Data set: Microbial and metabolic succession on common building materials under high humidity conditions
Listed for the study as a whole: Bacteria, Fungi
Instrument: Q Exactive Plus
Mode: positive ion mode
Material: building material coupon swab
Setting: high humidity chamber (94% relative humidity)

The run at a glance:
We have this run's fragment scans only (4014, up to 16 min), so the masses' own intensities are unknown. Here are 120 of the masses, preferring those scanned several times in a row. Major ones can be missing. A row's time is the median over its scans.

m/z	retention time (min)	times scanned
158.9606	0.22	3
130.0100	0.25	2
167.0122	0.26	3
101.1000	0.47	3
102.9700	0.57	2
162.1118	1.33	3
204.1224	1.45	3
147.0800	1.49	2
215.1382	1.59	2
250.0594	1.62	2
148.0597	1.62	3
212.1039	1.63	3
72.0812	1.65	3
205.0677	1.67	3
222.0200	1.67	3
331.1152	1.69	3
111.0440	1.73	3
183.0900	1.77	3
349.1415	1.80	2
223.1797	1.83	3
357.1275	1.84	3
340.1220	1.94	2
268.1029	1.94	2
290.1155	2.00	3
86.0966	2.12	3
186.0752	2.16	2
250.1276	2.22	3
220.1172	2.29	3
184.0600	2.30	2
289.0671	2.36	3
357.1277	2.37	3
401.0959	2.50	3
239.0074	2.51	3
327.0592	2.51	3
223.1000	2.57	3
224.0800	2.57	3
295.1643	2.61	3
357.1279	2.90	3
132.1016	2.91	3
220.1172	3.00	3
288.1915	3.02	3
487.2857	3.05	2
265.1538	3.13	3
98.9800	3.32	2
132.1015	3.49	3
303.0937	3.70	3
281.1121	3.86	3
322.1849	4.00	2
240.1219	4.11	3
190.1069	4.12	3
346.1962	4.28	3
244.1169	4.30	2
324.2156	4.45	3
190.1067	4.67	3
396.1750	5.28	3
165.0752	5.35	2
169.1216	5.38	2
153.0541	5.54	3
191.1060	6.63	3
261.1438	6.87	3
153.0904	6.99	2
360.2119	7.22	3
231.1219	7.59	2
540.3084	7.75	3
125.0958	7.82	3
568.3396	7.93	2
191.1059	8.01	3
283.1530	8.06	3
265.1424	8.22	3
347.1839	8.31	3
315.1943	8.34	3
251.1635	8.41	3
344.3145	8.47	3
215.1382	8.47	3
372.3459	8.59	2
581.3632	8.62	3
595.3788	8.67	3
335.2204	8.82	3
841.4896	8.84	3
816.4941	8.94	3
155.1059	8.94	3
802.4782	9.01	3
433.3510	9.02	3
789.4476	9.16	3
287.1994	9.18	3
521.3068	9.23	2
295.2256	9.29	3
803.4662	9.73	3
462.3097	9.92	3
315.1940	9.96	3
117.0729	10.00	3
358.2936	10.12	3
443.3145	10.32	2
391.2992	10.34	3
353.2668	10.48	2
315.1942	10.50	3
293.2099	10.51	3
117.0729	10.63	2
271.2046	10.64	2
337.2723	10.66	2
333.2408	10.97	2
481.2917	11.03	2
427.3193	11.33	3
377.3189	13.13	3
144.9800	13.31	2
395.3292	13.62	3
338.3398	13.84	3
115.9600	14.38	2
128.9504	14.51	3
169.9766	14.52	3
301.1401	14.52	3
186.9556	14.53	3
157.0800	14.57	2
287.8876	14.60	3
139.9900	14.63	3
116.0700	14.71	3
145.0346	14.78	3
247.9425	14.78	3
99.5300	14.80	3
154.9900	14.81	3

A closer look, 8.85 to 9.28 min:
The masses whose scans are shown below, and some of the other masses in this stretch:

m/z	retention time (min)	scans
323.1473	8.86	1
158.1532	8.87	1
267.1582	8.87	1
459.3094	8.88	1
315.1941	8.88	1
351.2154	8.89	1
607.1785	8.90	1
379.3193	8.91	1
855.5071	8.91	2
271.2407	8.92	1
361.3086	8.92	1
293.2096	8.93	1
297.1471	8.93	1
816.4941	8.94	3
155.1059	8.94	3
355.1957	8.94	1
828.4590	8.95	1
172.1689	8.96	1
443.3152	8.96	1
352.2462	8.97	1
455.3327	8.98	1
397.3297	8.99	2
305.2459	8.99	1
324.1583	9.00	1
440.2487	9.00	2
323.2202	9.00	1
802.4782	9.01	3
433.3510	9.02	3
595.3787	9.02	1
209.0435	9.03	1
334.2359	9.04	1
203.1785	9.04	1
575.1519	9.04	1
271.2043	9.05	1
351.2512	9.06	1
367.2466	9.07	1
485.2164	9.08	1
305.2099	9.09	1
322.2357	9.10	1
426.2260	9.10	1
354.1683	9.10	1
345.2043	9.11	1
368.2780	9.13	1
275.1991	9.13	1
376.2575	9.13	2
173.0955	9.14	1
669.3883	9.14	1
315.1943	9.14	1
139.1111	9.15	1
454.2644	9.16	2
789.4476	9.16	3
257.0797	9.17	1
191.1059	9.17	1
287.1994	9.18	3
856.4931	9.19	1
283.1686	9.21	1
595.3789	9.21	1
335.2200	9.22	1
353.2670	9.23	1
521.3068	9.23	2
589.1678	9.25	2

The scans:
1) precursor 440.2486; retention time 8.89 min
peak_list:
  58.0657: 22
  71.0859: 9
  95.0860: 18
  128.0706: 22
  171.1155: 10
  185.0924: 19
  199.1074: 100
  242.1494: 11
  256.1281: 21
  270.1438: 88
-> Ion formula probably C20H34N5O6+. Estimated probability 0.54.
Annotated peaks:
m/z 270.1438 C12H20N3O4+
m/z 256.1281 C11H18N3O4+
m/z 242.1494 C11H20N3O3+
m/z 199.1074 C9H15N2O3+
m/z 185.0924 C8H13N2O3+
m/z 128.0706 C6H10NO2+
m/z 95.0860 C7H11+
m/z 71.0859 C5H11+
m/z 58.0657 C3H8N+

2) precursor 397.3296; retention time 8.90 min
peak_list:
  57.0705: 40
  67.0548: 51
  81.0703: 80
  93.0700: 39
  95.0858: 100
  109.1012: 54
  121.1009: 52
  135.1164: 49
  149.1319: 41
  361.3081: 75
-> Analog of FA 20:2; mass difference +88.0524, +C4H8O2. 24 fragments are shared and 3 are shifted. That gives C24H44O4 ([M+H]+). Treat the relationship as a lead only.
Annotated peaks:
m/z 361.3081 C24H41O2+
m/z 149.1319 C11H17+
m/z 135.1164 C10H15+
m/z 121.1009 C9H13+
m/z 109.1012 C8H13+
m/z 95.0858 C7H11+
m/z 93.0700 C7H9+
m/z 81.0703 C6H9+
m/z 67.0548 C5H7+

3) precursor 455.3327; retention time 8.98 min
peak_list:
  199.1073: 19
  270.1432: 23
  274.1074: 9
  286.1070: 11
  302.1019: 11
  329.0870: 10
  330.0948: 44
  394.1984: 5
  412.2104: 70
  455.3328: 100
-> Ion formula probably C24H48NaO6+. Another ion of the same compound would help confirm this. Much of the strong signal is not assigned to this ion.

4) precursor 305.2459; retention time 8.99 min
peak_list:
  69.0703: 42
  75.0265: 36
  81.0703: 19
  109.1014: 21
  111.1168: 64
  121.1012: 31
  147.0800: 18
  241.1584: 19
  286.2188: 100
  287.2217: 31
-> Ion formula probably C20H33O2+. Estimated probability 0.83.
Annotated peaks:
m/z 147.0800 C10H11O+
m/z 121.1012 C9H13+
m/z 111.1168 C8H15+
m/z 109.1014 C8H13+
m/z 81.0703 C6H9+
m/z 69.0703 C5H9+

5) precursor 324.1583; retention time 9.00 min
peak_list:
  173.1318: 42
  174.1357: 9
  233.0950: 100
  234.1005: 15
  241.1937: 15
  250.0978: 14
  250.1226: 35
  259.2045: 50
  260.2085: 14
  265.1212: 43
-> Ion formula probably C20H22NO3+. Estimated probability 0.51.
Annotated peaks:
m/z 265.1212 C18H17O2+
m/z 250.1226 C17H16NO+
m/z 250.0978 C17H14O2+•
m/z 233.0950 C17H13O+
m/z 173.1318 C13H17+

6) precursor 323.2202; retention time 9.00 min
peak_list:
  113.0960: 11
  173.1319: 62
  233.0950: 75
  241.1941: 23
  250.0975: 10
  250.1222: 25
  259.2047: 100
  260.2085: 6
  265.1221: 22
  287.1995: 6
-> Likely formula C19H30O4 ([M+H]+, ion C19H31O4+). Estimated probability 0.75.
Annotated peaks:
m/z 287.1995 C19H27O2+
m/z 259.2047 C18H27O+
m/z 241.1941 C18H25+
m/z 173.1319 C13H17+
m/z 113.0960 C7H13O+

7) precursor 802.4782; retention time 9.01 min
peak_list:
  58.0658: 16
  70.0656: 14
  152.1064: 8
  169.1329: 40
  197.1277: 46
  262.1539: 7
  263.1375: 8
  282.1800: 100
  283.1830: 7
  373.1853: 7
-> By mass alone: 70.0656 C4H8N+, 58.0658 C3H8N+.

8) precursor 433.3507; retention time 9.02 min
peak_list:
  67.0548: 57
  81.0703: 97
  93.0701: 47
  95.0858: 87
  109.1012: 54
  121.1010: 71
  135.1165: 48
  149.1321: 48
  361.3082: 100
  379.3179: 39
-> Likely formula C24H48O6 ([M+H]+, ion C24H49O6+). Estimated probability 0.76.
Candidates for C24H48O6 [M+H]+, with the chance of each:
CCCCCCCC(O)C(O)CCC(O)C(O)CCCCCCCCCCC(=O)O (in silico) (6%)
Tetrasclerol F, CCCCCCCCCC(O)C(O)CCC(O)C(O)CCCCCCCCC(=O)O (4%)
something else (90%)
Annotated peaks:
m/z 361.3082 C24H41O2+
m/z 149.1321 C11H17+
m/z 135.1165 C10H15+
m/z 121.1010 C9H13+
m/z 109.1012 C8H13+
m/z 95.0858 C7H11+
m/z 93.0701 C7H9+
m/z 81.0703 C6H9+
m/z 67.0548 C5H7+

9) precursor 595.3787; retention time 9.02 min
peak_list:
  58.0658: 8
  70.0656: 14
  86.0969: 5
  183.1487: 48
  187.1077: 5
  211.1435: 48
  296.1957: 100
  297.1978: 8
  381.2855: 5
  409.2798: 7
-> Likely formula C29H50N6O7 ([M+H]+, ion C29H51N6O7+). Estimated probability 0.95.
Annotated peaks:
m/z 409.2798 C21H37N4O4+
m/z 296.1957 C15H26N3O3+
m/z 211.1435 C11H19N2O2+
m/z 187.1077 C8H15N2O3+
m/z 183.1487 C10H19N2O+
m/z 86.0969 C5H12N+
m/z 70.0656 C4H8N+
m/z 58.0658 C3H8N+

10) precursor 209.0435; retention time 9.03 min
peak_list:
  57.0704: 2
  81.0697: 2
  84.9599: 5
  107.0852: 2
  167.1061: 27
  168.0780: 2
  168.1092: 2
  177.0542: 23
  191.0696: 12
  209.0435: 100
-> By mass alone: 81.0697 C6H9+, 57.0704 C4H9+.

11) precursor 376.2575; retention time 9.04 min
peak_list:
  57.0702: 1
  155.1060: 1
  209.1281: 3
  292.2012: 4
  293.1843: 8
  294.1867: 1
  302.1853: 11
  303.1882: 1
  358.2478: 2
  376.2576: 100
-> [M+H]+ of C21H33N3O3, probably CC(C)(C)C(=O)Nc1cc(NC(=O)C(C)(C)C)cc(NC(=O)C(C)(C)C)c1. Estimated probability 0.76. Likely class: Benzene and substituted derivatives.
Candidates for C21H33N3O3 [M+H]+, with the chance of each:
CC(C)(C)C(=O)Nc1cc(NC(=O)C(C)(C)C)cc(NC(=O)C(C)(C)C)c1 (76%)
something else (24%)
Annotated peaks:
m/z 376.2576 C21H34N3O3+ (precursor)
m/z 358.2478 C21H32N3O2+
m/z 302.1853 C17H24N3O2+
m/z 293.1843 C16H25N2O3+
m/z 292.2012 C16H26N3O2+ from *Nc1cc(NC(=O)C(C)(C)C)cc(NC(=O)C(C)(C)C)c1
m/z 209.1281 C11H17N2O2+
m/z 155.1060 C9H15O2+
m/z 57.0702 C4H9+ from *C(C)(C)C

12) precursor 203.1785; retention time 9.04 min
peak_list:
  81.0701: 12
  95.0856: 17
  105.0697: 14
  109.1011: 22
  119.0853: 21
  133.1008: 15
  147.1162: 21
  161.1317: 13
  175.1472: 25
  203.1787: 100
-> Composition C15H23+; not identified further. Estimated probability 1.00.
Annotated peaks:
m/z 203.1787 C15H23+ (precursor)
m/z 175.1472 C13H19+
m/z 161.1317 C12H17+
m/z 147.1162 C11H15+
m/z 133.1008 C10H13+
m/z 119.0853 C9H11+
m/z 109.1011 C8H13+
m/z 105.0697 C8H9+
m/z 95.0856 C7H11+
m/z 81.0701 C6H9+

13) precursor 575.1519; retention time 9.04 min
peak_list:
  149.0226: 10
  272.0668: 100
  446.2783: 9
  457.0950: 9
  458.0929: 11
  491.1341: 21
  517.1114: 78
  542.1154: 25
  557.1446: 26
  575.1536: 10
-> Tentatively Aurasperone F, COc1cc(OC)c2c(O)c3c(=O)cc(C)oc3c(-c3c(O)cc4cc5c(c(O)c4c3OC)C(=O)CC(C)(O)O5)c2c1 or a related isomer (C31H26O11, [M+H]+). Estimated probability 0.51. Likely class: Naphthopyrans.
Candidates for C31H26O11 [M+H]+, with the chance of each:
Aurasperone F, COc1cc(OC)c2c(O)c3c(=O)cc(C)oc3c(-c3c(O)cc4cc5c(c(O)c4c3OC)C(=O)CC(C)(O)O5)c2c1 (5%)
Nigerasperone C, COc1cc(OC)c2c(O)c3c(c(-c4c(OC)c5c(O)c6c(O)cc(C)oc6cc5cc4=O)c2c1)OC(C)(O)CC3=O (4%)
COc1cc(OC)c2c(O)c3c(c(-c4c(O)cc5cc(O)c6c(=O)cc(C)oc6c5c4OC)c2c1)OC(C)(O)CC3=O (4%)
something else (87%)
Annotated peaks:
m/z 575.1536 C31H27O11+ (precursor)
m/z 557.1446 C31H25O10+
m/z 517.1114 C28H21O10+
m/z 491.1341 C27H23O9+
m/z 272.0668 C15H12O5+•
m/z 149.0226 C8H5O3+

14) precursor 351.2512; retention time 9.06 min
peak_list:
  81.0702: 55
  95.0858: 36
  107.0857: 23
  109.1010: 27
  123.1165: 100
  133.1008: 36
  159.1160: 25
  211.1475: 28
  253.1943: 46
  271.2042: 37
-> Likely formula C21H34O4 ([M+H]+, ion C21H35O4+). Estimated probability 0.84.
Annotated peaks:
m/z 271.2042 C19H27O+
m/z 253.1943 C19H25+
m/z 159.1160 C12H15+
m/z 133.1008 C10H13+
m/z 123.1165 C9H15+
m/z 109.1010 C8H13+
m/z 107.0857 C8H11+
m/z 95.0858 C7H11+
m/z 81.0702 C6H9+

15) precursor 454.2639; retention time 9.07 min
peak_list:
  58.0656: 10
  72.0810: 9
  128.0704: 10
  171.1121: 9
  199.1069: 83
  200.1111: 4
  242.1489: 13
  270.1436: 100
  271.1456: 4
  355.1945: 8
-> By mass alone: 128.0704 C6H10NO2+, 72.0810 C4H10N+, 58.0656 C3H8N+.

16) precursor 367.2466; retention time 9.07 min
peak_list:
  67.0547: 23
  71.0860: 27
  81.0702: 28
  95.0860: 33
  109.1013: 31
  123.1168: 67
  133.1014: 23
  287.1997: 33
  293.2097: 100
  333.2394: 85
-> Composition C21H35O5+; not identified further. Estimated probability 0.95.
Annotated peaks:
m/z 293.2097 C18H29O3+
m/z 287.1997 C19H27O2+
m/z 133.1014 C10H13+
m/z 123.1168 C9H15+
m/z 109.1013 C8H13+
m/z 95.0860 C7H11+
m/z 81.0702 C6H9+
m/z 71.0860 C5H11+
m/z 67.0547 C5H7+

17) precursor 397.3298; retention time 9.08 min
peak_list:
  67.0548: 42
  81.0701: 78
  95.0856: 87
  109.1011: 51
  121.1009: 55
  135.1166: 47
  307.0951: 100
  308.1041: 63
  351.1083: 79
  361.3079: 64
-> Appears at about the same time as scan 8, and the two masses fit one molecule, C24H48O6, as [M+H]+ there and [M+H-2H2O]+ here. That would make the ion C24H45O4+.
Annotated peaks:
m/z 135.1166 C10H15+
m/z 121.1009 C9H13+
m/z 109.1011 C8H13+
m/z 95.0856 C7H11+
m/z 81.0701 C6H9+
m/z 67.0548 C5H7+

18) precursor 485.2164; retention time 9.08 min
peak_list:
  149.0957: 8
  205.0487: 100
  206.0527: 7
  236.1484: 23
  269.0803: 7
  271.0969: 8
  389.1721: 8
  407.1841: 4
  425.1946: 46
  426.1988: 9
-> Likely formula C27H32O8 ([M+H]+, ion C27H33O8+). Estimated probability 0.87.
Candidates, with the chance of each:
Chrodrimanin B, CC(=O)OC1c2c3c(cc(O)c2C(=O)OC1C)OC1(C)C(O)CC2C(C)(C)C(=O)C=CC2(C)C1C3 as [M+H]+ (21%)
CC(=O)OC1c2c3c(cc(O)c2C(=O)OC1C)OC1(C)CCC2(O)C(C)(C)C4(O)CCC2(C)C1(C3)O4 as [M+H-H2O]+ (4%)
something else (75%)
Annotated peaks:
m/z 425.1946 C25H29O6+
m/z 407.1841 C25H27O5+
m/z 271.0969 C16H15O4+
m/z 269.0803 C16H13O4+
m/z 205.0487 C11H9O4+
m/z 149.0957 C10H13O+

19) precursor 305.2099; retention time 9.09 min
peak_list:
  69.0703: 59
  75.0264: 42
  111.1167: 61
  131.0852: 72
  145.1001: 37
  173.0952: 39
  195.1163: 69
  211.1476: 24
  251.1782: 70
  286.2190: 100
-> Likely formula C19H28O3 ([M+H]+, ion C19H29O3+). Estimated probability 0.93.
Annotated peaks:
m/z 251.1782 C19H23+
m/z 211.1476 C16H19+
m/z 173.0952 C12H13O+
m/z 145.1001 C11H13+
m/z 131.0852 C10H11+
m/z 111.1167 C8H15+
m/z 69.0703 C5H9+

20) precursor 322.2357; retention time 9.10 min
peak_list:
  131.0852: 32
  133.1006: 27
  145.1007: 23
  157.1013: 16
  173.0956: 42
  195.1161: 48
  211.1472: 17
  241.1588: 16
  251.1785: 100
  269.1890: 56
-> Appears at about the same time as scan 19, and together they fit one molecule, C19H28O3, as [M+H]+ there and [M+NH4]+ here. The ion is then C19H32NO3+.
Candidates for C19H28O3 [M+NH4]+, with the chance of each:
7a hydroxy dhea, CC12CCC3C(C(O)C=C4CC(O)CCC43C)C1CCC2=O (35%)
CC12CCC3C(CC=C4C(O)CCCC43CO)C1CCC2=O (6%)
CC12CCC3C(CC(O)C4=CCCCC43CO)C1CCC2=O (5%)
CC12CC(O)C3C(CC=C4CC(O)CCC43C)C1CCC2=O (4%)
something else (50%)
Annotated peaks:
m/z 269.1890 C19H25O+
m/z 251.1785 C19H23+
m/z 241.1588 C17H21O+
m/z 211.1472 C16H19+
m/z 173.0956 C12H13O+
m/z 157.1013 C12H13+
m/z 145.1007 C11H13+
m/z 133.1006 C10H13+
m/z 131.0852 C10H11+

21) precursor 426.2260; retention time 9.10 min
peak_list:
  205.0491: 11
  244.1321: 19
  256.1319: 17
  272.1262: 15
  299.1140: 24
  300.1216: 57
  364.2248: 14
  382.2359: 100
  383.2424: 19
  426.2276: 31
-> Likely formula C25H31NO5 ([M+H]+, ion C25H32NO5+). Estimated probability 0.76.
Candidates for C25H31NO5 [M+H]+, with the chance of each:
7-(2-hydroxyethyl)-monascorubramine, CC=CC1=CC2=CC3=C(C(=O)CCCCCCC)C(=O)OC3(C)C(=O)C2=CN1CCO (48%)
something else (52%)
Annotated peaks:
m/z 426.2276 C25H32NO5+ (precursor)
m/z 382.2359 C24H32NO3+
m/z 300.1216 C17H18NO4+
m/z 299.1140 C17H17NO4+•
m/z 256.1319 C16H18NO2+
m/z 244.1321 C15H18NO2+
m/z 205.0491 C11H9O4+

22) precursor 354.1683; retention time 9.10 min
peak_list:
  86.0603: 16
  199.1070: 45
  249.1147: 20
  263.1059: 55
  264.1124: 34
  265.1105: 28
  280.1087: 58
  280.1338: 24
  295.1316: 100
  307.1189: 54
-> Composition C21H24NO4+; not identified further. Estimated probability 1.00. Likely class: Aporphines.
Annotated peaks:
m/z 307.1189 C19H17NO3+•
m/z 295.1316 C19H19O3+
m/z 280.1338 C18H18NO2+
m/z 280.1087 C18H16O3+•
m/z 265.1105 C17H15NO2+•
m/z 263.1059 C18H15O2+
m/z 249.1147 C17H15NO+•
m/z 86.0603 C4H8NO+

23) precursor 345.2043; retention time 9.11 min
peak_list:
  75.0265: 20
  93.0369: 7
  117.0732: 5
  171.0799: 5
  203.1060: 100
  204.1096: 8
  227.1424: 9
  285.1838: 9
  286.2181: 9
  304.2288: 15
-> Likely formula C21H28O4 ([M+H]+, ion C21H29O4+). Estimated probability 0.94. Likely class: Prenol lipids.
Candidates for C21H28O4 [M+H]+, with the chance of each:
Methyl 15-hydroxy-7-oxodehydroabietate, COC(=O)C1(C)CCCC2(C)c3ccc(C(C)(C)O)cc3C(=O)CC12 (44%)
COC(=O)C1(C)CCCC2(C)c3cc(OC)c(C(C)=O)cc3CCC12 (10%)
COC(=O)C1(C)CCCC2(C)c3cc(O)c(C(C)C)cc3C(=O)CC12 (5%)
something else (41%)
Annotated peaks:
m/z 285.1838 C19H25O2+
m/z 227.1424 C16H19O+
m/z 203.1060 C13H15O2+
m/z 171.0799 C12H11O+

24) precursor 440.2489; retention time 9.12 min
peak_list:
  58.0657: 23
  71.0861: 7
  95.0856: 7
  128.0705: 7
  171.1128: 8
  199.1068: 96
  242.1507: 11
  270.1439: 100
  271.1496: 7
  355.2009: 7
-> Ion formula probably C20H34N5O6+. Estimated probability 0.54.
Annotated peaks:
m/z 270.1439 C12H20N3O4+
m/z 199.1068 C9H15N2O3+
m/z 171.1128 C8H15N2O2+
m/z 128.0705 C6H10NO2+
m/z 95.0856 C7H11+
m/z 71.0861 C5H11+
m/z 58.0657 C3H8N+

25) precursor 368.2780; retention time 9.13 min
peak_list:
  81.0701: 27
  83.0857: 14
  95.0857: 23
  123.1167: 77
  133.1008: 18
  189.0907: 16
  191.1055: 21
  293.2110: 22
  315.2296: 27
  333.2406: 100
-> Appears at about the same time as scan 14, and together they fit one molecule, C21H34O4, as [M+H]+ there and [M+NH4]+ here. The ion is then C21H38NO4+.
Annotated peaks:
m/z 333.2406 C21H33O3+
m/z 293.2110 C18H29O3+
m/z 191.1055 C12H15O2+
m/z 189.0907 C12H13O2+
m/z 133.1008 C10H13+
m/z 123.1167 C9H15+
m/z 95.0857 C7H11+
m/z 83.0857 C6H11+
m/z 81.0701 C6H9+

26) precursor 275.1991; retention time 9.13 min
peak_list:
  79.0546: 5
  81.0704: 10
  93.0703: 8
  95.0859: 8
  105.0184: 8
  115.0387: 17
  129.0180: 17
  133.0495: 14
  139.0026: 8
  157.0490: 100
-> Ion formula probably C18H27O2+. Much of the strong signal is not assigned to this ion.

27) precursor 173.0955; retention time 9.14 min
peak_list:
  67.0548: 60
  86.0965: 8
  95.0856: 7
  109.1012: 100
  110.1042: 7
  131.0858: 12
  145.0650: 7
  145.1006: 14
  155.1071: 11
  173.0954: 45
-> Composition C12H13O+; not identified further.

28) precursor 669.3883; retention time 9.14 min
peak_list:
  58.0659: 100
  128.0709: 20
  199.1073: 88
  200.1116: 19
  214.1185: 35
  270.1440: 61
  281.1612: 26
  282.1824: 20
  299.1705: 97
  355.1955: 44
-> By mass alone: 128.0709 C6H10NO2+.

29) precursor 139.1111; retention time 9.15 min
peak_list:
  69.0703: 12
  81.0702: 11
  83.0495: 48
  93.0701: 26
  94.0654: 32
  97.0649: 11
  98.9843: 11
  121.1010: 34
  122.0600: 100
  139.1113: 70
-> Composition C9H15O+; not identified further.

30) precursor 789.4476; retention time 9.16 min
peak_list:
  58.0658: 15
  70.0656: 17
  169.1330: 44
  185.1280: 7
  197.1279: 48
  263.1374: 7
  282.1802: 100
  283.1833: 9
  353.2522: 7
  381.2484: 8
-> Ion formula probably C38H61N8O10+. Estimated probability 0.88.
Annotated peaks:
m/z 353.2522 C17H37O7+
m/z 282.1802 C14H24N3O3+
m/z 197.1279 C10H17N2O2+
m/z 185.1280 C9H17N2O2+
m/z 169.1330 C9H17N2O+
m/z 70.0656 C4H8N+
m/z 58.0658 C3H8N+

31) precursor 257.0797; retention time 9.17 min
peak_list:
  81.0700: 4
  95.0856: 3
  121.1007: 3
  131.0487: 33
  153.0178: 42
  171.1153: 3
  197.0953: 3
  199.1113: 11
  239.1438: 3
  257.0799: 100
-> Composition C15H13O4+; not identified further. Estimated probability 1.00. Likely class: Flavonoids. Possibly formed in the source.
Annotated peaks:
m/z 257.0799 C15H13O4+ (precursor)
m/z 153.0178 C7H5O4+
m/z 131.0487 C9H7O+

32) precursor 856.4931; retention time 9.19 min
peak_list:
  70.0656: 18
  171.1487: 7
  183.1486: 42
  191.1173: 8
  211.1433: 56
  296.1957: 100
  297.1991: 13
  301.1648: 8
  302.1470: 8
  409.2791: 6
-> By mass alone: 70.0656 C4H8N+. Commonly read as 70.0656 (proline immonium), though other structures fit.

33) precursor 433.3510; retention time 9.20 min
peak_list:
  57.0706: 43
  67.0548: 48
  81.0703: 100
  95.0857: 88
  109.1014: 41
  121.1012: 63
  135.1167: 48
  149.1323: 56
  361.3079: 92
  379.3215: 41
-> Likely formula C24H48O6 ([M+H]+, ion C24H49O6+). Estimated probability 0.75.
Candidates for C24H48O6 [M+H]+, with the chance of each:
CCCCCCCC(O)C(O)CCC(O)C(O)CCCCCCCCCCC(=O)O (in silico) (6%)
Tetrasclerol F, CCCCCCCCCC(O)C(O)CCC(O)C(O)CCCCCCCCC(=O)O (4%)
something else (90%)
Annotated peaks:
m/z 379.3215 C24H43O3+
m/z 149.1323 C11H17+
m/z 135.1167 C10H15+
m/z 121.1012 C9H13+
m/z 109.1014 C8H13+
m/z 95.0857 C7H11+
m/z 81.0703 C6H9+
m/z 67.0548 C5H7+
m/z 57.0706 C4H9+

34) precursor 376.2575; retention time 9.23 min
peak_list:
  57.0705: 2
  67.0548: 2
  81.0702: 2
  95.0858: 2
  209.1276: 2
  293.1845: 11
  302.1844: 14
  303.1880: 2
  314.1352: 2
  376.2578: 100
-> Likely formula C21H33N3O3 ([M+H]+, ion C21H34N3O3+). A better scan would help confirm this. Estimated probability 0.83.
Candidates for C21H33N3O3 [M+H]+, with the chance of each:
CC(C)(C)C(=O)Nc1cc(NC(=O)C(C)(C)C)cc(NC(=O)C(C)(C)C)c1 (43%)
CC(C)CC(=O)Nc1cc(NC(=O)C(C)(C)C)cc(NC(=O)C(C)(C)C)c1 (4%)
something else (53%)
Annotated peaks:
m/z 376.2578 C21H34N3O3+ (precursor)
m/z 293.1845 C16H25N2O3+
m/z 209.1276 C11H17N2O2+
m/z 95.0858 C7H11+
m/z 81.0702 C6H9+
m/z 67.0548 C5H7+
m/z 57.0705 C4H9+

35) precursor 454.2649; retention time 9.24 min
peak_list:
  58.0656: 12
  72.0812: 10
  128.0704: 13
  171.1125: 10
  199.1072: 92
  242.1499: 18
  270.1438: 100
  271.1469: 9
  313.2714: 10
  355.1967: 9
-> By mass alone: 171.1125 C8H15N2O2+, 128.0704 C6H10NO2+, 72.0812 C4H10N+, 58.0656 C3H8N+.

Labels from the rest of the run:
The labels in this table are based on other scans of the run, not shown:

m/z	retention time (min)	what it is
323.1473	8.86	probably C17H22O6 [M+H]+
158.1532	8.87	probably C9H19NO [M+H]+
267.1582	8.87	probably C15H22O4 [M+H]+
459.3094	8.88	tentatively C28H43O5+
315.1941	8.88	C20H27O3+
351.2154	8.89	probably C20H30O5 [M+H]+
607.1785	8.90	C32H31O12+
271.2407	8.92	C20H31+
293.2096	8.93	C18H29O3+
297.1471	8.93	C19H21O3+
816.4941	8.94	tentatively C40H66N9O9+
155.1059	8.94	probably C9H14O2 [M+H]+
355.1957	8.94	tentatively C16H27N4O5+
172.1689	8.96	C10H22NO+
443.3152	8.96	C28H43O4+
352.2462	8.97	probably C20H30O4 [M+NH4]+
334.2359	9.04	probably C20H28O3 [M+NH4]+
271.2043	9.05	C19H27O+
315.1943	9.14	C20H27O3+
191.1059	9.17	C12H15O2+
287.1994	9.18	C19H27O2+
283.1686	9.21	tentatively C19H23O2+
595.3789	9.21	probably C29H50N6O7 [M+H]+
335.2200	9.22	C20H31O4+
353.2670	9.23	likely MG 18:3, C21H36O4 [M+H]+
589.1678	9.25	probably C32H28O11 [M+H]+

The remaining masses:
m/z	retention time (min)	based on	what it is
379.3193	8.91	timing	probably [M+H-H2O]+ of the molecule that gives 397.3297 (C24H44O4)
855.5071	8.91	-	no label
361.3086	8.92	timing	probably [M+H-2H2O]+ of the molecule that gives 397.3297 (C24H44O4)
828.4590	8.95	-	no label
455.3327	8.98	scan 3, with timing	probably [M+Na]+ of the molecule that gives 433.3510 (C24H48O6)
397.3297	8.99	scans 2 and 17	probably C24H44O4 [M+H]+
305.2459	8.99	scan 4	tentatively C20H33O2+
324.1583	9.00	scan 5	tentatively C20H22NO3+
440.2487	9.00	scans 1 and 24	tentatively C20H34N5O6+
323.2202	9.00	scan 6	probably C19H30O4 [M+H]+
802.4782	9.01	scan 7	no label
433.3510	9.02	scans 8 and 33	probably C24H48O6 [M+H]+
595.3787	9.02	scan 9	probably C29H50N6O7 [M+H]+
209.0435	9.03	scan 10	no label
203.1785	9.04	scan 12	C15H23+
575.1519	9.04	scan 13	tentatively Aurasperone F or an isomer, C31H26O11 [M+H]+
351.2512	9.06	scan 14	probably C21H34O4 [M+H]+
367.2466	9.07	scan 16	C21H35O5+
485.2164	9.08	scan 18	probably C27H32O8 [M+H]+
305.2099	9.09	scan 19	probably C19H28O3 [M+H]+
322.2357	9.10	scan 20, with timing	probably [M+NH4]+ of the molecule that gives 305.2099 (C19H28O3)
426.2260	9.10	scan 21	probably C25H31NO5 [M+H]+
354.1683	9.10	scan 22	C21H24NO4+
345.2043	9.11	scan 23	probably C21H28O4 [M+H]+
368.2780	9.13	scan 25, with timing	probably [M+NH4]+ of the molecule that gives 351.2512 (C21H34O4)
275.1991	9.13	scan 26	tentatively C18H27O2+ (the spectrum may be mixed)
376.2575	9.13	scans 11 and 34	likely CC(C)(C)C(=O)Nc1cc(NC(=O)C(C)(C)C)cc(NC(=O)C(C)(C)C)c1, C21H33N3O3 [M+H]+, usually a lab contaminant
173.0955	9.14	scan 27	probably C12H13O+
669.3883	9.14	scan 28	no label
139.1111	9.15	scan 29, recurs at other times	probably C9H15O+ (perhaps background, or a peak's tail)
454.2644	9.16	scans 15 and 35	no label
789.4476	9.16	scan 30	tentatively C38H61N8O10+
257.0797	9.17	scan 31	C15H13O4+
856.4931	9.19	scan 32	no label
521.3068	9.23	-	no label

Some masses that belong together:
- At 8.99 min, 3 masses probably come from one molecule, C24H44O4: 397.3297 [M+H]+, 379.3193 [M+H-H2O]+ and 361.3086 [M+H-2H2O]+.
- At 9.02 min, 2 masses probably come from one molecule, C24H48O6: 433.3510 [M+H]+ and 455.3327 [M+Na]+.
- At 9.06 min, 2 masses probably come from one molecule, C21H34O4: 351.2512 [M+H]+ and 368.2780 [M+NH4]+.
- At 9.09 min, 2 masses probably come from one molecule, C19H28O3: 305.2099 [M+H]+ and 322.2357 [M+NH4]+.